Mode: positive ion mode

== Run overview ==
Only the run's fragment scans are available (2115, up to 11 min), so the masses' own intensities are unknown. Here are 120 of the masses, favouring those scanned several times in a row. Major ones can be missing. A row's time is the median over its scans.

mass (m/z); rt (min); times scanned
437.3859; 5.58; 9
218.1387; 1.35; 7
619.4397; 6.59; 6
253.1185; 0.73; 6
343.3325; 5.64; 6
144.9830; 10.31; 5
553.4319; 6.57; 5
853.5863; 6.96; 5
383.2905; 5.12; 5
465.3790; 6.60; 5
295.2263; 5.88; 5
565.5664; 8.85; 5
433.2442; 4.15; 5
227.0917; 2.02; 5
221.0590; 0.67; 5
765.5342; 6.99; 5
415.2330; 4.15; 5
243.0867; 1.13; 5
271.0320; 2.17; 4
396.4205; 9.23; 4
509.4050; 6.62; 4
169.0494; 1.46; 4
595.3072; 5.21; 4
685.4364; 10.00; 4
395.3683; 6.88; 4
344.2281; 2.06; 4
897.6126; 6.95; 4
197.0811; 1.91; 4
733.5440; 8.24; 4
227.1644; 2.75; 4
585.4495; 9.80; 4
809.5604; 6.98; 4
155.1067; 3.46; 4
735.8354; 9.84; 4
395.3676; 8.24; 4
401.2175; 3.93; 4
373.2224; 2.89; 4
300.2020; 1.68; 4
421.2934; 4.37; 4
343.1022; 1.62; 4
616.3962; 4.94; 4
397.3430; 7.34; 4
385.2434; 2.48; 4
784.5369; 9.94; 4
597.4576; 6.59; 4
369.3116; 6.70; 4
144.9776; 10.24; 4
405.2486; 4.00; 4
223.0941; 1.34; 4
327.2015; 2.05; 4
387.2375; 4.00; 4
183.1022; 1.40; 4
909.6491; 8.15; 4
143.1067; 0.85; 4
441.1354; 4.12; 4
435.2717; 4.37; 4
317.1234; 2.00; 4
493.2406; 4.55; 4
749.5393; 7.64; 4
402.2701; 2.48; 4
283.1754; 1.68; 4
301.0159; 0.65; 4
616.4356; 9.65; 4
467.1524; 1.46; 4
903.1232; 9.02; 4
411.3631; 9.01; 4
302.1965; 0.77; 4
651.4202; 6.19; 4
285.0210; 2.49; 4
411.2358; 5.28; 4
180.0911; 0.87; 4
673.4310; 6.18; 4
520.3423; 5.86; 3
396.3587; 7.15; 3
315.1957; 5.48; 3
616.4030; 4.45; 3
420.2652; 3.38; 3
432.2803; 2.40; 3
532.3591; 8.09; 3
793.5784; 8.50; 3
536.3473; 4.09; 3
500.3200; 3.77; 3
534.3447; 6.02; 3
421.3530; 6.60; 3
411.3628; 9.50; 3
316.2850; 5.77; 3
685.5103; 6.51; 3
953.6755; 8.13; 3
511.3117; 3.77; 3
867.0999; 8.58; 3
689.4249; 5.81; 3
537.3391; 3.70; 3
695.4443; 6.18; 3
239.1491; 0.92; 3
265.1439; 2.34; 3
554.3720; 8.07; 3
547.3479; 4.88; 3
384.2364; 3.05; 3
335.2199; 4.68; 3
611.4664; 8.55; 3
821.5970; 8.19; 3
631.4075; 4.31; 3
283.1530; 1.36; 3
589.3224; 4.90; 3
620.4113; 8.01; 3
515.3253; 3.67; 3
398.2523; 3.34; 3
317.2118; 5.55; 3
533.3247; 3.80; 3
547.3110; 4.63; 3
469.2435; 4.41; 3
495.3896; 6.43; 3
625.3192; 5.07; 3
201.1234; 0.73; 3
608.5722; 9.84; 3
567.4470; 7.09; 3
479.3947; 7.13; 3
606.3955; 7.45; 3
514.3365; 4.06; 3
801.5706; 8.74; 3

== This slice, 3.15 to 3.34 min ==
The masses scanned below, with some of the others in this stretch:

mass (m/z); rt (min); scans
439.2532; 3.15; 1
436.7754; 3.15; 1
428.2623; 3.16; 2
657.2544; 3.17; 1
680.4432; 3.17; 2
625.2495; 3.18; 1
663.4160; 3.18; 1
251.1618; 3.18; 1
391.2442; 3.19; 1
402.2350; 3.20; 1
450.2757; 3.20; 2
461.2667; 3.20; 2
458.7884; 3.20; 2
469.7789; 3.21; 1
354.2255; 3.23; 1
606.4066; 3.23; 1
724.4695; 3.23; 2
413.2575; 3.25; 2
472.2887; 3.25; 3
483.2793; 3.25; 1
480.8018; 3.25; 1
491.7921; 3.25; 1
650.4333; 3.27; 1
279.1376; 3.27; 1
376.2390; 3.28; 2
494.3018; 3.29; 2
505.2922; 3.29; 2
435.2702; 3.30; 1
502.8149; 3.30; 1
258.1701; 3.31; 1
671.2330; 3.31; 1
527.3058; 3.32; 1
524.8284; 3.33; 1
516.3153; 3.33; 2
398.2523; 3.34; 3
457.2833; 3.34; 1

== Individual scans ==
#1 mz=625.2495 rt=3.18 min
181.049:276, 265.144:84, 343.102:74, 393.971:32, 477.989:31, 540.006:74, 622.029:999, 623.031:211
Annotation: Ion formula probably C30H41O14+. Much of the strong signal is not assigned to this ion.

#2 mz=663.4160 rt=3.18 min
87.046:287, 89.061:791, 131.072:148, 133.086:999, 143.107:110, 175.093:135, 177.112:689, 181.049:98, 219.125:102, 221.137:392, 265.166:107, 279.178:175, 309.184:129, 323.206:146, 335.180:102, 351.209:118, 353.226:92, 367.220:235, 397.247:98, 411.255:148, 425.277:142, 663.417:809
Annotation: Ion formula probably C30H63O15+. This spectrum alone may not be enough to confirm it.

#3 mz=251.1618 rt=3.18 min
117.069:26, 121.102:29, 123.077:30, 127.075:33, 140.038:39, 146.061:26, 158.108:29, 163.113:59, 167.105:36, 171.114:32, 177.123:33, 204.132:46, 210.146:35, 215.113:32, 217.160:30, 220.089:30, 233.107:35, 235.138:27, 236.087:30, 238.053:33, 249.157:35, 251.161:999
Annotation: Ion formula probably C13H24NaO3+. This scan alone may not settle the call.

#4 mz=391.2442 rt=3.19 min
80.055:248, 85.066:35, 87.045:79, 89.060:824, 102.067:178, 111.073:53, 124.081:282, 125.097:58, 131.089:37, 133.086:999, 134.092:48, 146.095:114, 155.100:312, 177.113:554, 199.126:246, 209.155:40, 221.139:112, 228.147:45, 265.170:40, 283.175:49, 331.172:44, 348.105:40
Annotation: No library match. No confident formula. Small ions: 89.060 C4H9O2+. Possible markers: 89.060 (polyethylene glycol unit).

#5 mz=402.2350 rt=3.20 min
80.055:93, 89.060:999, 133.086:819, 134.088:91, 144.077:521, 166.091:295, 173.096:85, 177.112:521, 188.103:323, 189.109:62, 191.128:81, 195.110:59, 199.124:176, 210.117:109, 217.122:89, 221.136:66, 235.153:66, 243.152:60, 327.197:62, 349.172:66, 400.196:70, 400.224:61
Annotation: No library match. No confident formula. Small ions: 144.077 C5H10N3O2+.

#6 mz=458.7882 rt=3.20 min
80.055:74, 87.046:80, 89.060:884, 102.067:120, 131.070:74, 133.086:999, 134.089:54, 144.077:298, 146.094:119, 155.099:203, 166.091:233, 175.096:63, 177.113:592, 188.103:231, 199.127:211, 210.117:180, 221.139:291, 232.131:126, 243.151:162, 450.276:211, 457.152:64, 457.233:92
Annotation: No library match. No confident formula. Small ions: 144.077 C5H10N3O2+, 131.070 C6H11O3+, 89.060 C4H9O2+. Possible markers: 89.060 (polyethylene glycol unit).

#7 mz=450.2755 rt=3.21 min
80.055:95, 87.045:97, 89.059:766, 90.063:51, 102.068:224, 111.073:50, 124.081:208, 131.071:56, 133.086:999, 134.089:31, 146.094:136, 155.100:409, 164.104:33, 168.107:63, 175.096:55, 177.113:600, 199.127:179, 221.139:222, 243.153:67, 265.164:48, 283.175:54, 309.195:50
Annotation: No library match. No confident formula. Small ions: 89.059 C4H9O2+. Possible markers: 89.059 (polyethylene glycol unit).

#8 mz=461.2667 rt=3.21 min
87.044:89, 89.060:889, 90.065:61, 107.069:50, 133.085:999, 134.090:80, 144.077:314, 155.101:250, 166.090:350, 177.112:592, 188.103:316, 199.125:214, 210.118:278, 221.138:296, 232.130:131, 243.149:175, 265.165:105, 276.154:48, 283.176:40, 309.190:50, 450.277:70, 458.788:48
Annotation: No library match. No confident formula. Small ions: 89.060 C4H9O2+, 87.044 C4H7O2+. Possible markers: 89.060 (polyethylene glycol unit).

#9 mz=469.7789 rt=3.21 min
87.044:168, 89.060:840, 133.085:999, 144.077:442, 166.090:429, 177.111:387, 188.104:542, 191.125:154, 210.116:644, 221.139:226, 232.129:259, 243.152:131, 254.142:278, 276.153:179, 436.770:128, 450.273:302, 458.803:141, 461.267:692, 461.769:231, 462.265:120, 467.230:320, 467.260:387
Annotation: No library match. No confident formula. Small ions: 144.077 C5H10N3O2+, 89.060 C4H9O2+, 87.044 C4H7O2+. Possible markers: 89.060 (polyethylene glycol unit).

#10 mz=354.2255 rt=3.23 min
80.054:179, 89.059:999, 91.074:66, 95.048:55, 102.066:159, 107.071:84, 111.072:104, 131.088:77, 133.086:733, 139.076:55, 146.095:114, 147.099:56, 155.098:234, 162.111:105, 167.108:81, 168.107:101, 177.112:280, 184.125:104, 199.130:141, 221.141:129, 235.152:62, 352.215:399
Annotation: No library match. No confident formula. Small ions: 89.059 C4H9O2+. Possible markers: 89.059 (polyethylene glycol unit).

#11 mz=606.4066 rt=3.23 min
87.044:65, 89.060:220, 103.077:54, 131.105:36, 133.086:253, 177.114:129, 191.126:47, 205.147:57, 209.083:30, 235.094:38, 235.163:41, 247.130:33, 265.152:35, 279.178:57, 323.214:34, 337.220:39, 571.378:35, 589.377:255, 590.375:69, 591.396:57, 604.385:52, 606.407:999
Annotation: Ion formula probably C27H60NO13+. This scan alone may not settle the call.

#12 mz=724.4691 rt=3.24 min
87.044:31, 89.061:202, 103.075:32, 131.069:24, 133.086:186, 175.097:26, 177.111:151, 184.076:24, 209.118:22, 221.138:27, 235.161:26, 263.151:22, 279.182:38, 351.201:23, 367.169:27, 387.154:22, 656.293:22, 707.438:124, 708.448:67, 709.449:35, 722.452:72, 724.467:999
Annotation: Ion formula probably C32H70NO16+. This spectrum alone may not be enough to confirm it.
Assigned peaks: m/z 724.467 precursor | m/z 351.201 C16H31O8+ | m/z 279.182 C16H25NO3+• | m/z 263.151 C15H21NO3+• | m/z 221.138 C10H21O5+ | m/z 184.076 C12H10NO+ | m/z 175.097 C8H15O4+ | m/z 131.069 C6H11O3+ | m/z 103.075 C5H11O2+ | m/z 89.061 C4H9O2+ | m/z 87.044 C4H7O2+
Possible structures for C32H66O16 [M+NH4]+ (probability): COCCOCCOCCOCCOCCOCCOCCOCCOCCOCCOCCOCCOCCOCCOCCOC, p=0.41 | not listed, p=0.59

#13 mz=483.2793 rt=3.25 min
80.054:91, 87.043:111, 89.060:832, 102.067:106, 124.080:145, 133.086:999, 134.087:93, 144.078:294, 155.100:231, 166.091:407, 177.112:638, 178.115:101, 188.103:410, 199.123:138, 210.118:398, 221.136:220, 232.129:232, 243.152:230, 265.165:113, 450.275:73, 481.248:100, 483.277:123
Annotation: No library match. No confident formula. Small ions: 89.060 C4H9O2+. Possible markers: 89.060 (polyethylene glycol unit).

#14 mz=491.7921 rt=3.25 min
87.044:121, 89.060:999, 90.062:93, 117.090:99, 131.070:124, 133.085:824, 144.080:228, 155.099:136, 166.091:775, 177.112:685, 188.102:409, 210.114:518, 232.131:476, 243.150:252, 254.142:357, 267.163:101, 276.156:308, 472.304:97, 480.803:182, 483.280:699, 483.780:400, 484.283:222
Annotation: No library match. No confident formula. Small ions: 131.070 C6H11O3+, 89.060 C4H9O2+, 87.044 C4H7O2+. Possible markers: 89.060 (polyethylene glycol unit).

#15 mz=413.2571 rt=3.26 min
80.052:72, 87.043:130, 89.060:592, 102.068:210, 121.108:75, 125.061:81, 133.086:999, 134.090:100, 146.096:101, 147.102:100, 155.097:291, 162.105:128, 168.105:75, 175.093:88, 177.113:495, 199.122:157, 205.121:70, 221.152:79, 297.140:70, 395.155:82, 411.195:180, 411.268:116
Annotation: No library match. No confident formula. Small ions: 146.096 C10H12N+, 89.060 C4H9O2+. Possible markers: 89.060 (polyethylene glycol unit).

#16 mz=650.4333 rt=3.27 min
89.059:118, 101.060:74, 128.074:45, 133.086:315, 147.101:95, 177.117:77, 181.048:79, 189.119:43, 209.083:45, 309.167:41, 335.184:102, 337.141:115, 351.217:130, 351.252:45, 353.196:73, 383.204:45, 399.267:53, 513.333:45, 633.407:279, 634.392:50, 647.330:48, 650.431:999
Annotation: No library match. No confident formula. Losses from the precursor: NH3 to 633.407. Small ions: 101.060 C5H9O2+.

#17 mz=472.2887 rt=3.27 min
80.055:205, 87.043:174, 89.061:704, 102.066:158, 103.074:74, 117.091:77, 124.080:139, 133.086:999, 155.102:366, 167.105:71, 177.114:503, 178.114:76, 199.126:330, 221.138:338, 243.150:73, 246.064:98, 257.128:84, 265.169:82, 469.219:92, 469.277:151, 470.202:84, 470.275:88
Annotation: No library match. No confident formula. Small ions: 117.091 C6H13O2+, 102.066 C3H8N3O+.

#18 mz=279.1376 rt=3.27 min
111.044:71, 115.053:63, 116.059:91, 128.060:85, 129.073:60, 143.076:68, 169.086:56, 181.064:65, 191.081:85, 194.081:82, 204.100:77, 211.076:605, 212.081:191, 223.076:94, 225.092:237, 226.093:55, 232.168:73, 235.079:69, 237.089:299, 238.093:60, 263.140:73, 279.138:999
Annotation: Ion formula probably C19H19O2+. This scan alone may not settle the call.

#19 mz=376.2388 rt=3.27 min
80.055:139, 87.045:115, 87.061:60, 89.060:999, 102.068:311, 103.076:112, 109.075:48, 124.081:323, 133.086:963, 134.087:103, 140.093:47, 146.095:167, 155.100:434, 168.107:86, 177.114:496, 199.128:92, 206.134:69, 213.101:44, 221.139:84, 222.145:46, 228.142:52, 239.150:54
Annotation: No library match. No confident formula. Small ions: 89.060 C4H9O2+. Possible markers: 89.060 (polyethylene glycol unit).

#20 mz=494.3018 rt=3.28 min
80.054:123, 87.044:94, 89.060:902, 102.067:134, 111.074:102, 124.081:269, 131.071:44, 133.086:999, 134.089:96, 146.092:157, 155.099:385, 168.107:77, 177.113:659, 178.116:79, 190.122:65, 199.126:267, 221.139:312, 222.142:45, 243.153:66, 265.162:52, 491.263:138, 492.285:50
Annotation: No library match. No confident formula. Small ions: 146.092 C5H12N3O2+, 89.060 C4H9O2+, 87.044 C4H7O2+. Possible markers: 89.060 (polyethylene glycol unit).

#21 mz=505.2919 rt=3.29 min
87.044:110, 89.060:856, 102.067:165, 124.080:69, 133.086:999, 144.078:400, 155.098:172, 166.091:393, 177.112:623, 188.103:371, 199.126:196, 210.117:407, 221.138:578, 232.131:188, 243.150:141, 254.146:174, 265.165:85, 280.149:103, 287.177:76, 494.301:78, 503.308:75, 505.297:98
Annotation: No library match. No confident formula. Small ions: 89.060 C4H9O2+, 87.044 C4H7O2+. Possible markers: 89.060 (polyethylene glycol unit).

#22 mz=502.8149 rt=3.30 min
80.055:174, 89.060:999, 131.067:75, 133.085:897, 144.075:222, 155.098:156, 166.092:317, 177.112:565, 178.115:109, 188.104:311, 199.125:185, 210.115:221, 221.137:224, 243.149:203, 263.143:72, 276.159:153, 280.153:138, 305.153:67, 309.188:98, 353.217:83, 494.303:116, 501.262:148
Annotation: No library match. No confident formula. Small ions: 89.060 C4H9O2+. Possible markers: 89.060 (polyethylene glycol unit).

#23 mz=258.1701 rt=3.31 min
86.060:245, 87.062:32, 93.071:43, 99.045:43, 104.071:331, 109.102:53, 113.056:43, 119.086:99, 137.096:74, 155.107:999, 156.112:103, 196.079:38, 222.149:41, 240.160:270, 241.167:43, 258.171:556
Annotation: Likely formula C13H23NO4 ([M+H]+, ion C13H24NO4+).
Assigned peaks: m/z 258.171 precursor | m/z 240.160 C13H22NO3+ (H2O lost) | m/z 222.149 C13H20NO2+ (2 H2O lost) | m/z 155.107 C9H15O2+ | m/z 137.096 C9H13O+ | m/z 119.086 C9H11+ | m/z 109.102 C8H13+ | m/z 104.071 C4H10NO2+ | m/z 93.071 C7H9+ | m/z 86.060 C4H8NO+

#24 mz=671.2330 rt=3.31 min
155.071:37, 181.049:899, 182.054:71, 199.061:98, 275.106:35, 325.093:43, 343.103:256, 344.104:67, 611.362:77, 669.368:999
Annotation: Likely formula C34H38O14 ([M+H]+, ion C34H39O14+).

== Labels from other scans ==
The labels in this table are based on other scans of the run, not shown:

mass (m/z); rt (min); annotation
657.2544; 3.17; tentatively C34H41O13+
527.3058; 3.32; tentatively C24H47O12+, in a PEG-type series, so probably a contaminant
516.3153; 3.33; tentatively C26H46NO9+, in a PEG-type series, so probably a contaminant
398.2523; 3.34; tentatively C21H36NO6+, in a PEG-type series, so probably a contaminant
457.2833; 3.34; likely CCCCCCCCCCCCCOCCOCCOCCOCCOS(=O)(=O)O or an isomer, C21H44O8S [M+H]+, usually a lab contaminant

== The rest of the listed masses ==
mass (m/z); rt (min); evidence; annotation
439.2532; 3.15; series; likely a PEG-type polymer or detergent, one of a series 44.026 Da apart in neutral mass
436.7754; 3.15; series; likely a PEG-type polymer or detergent, one of a series 44.026 Da apart in neutral mass
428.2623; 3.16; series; likely a PEG-type polymer or detergent, one of a series 44.026 Da apart in neutral mass
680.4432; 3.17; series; likely a PEG-type polymer or detergent, one of a series 44.026 Da apart in neutral mass
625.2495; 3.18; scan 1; tentatively C30H41O14+ (the spectrum may be mixed)
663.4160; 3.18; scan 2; tentatively C30H63O15+
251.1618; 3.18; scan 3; tentatively C13H24NaO3+
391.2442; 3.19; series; likely a PEG-type polymer or detergent, one of a series 44.026 Da apart in neutral mass
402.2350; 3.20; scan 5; unknown
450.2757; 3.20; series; likely a PEG-type polymer or detergent, one of a series 44.026 Da apart in neutral mass
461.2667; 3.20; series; likely a PEG-type polymer or detergent, one of a series 44.026 Da apart in neutral mass
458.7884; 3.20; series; likely a PEG-type polymer or detergent, one of a series 44.026 Da apart in neutral mass
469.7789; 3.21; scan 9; unknown
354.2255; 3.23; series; likely a PEG-type polymer or detergent, one of a series 44.026 Da apart in neutral mass
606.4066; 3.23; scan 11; tentatively C27H60NO13+
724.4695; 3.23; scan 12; tentatively C32H70NO16+, in a PEG-type series, so probably a contaminant
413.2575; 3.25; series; likely a PEG-type polymer or detergent, one of a series 44.026 Da apart in neutral mass
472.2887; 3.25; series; likely a PEG-type polymer or detergent, one of a series 44.026 Da apart in neutral mass
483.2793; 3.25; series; likely a PEG-type polymer or detergent, one of a series 44.026 Da apart in neutral mass
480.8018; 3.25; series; likely a PEG-type polymer or detergent, one of a series 44.026 Da apart in neutral mass
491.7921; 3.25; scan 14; unknown
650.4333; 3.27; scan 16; unknown
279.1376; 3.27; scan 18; tentatively C19H19O2+
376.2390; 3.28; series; likely a PEG-type polymer or detergent, one of a series 44.026 Da apart in neutral mass
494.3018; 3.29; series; likely a PEG-type polymer or detergent, one of a series 44.026 Da apart in neutral mass
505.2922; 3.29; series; likely a PEG-type polymer or detergent, one of a series 44.026 Da apart in neutral mass
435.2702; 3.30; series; likely a PEG-type polymer or detergent, one of a series 44.026 Da apart in neutral mass
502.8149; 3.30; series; likely a PEG-type polymer or detergent, one of a series 44.026 Da apart in neutral mass
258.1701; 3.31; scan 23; probably C13H23NO4 [M+H]+
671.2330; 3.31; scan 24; probably C34H38O14 [M+H]+
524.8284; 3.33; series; likely a PEG-type polymer or detergent, one of a series 44.026 Da apart in neutral mass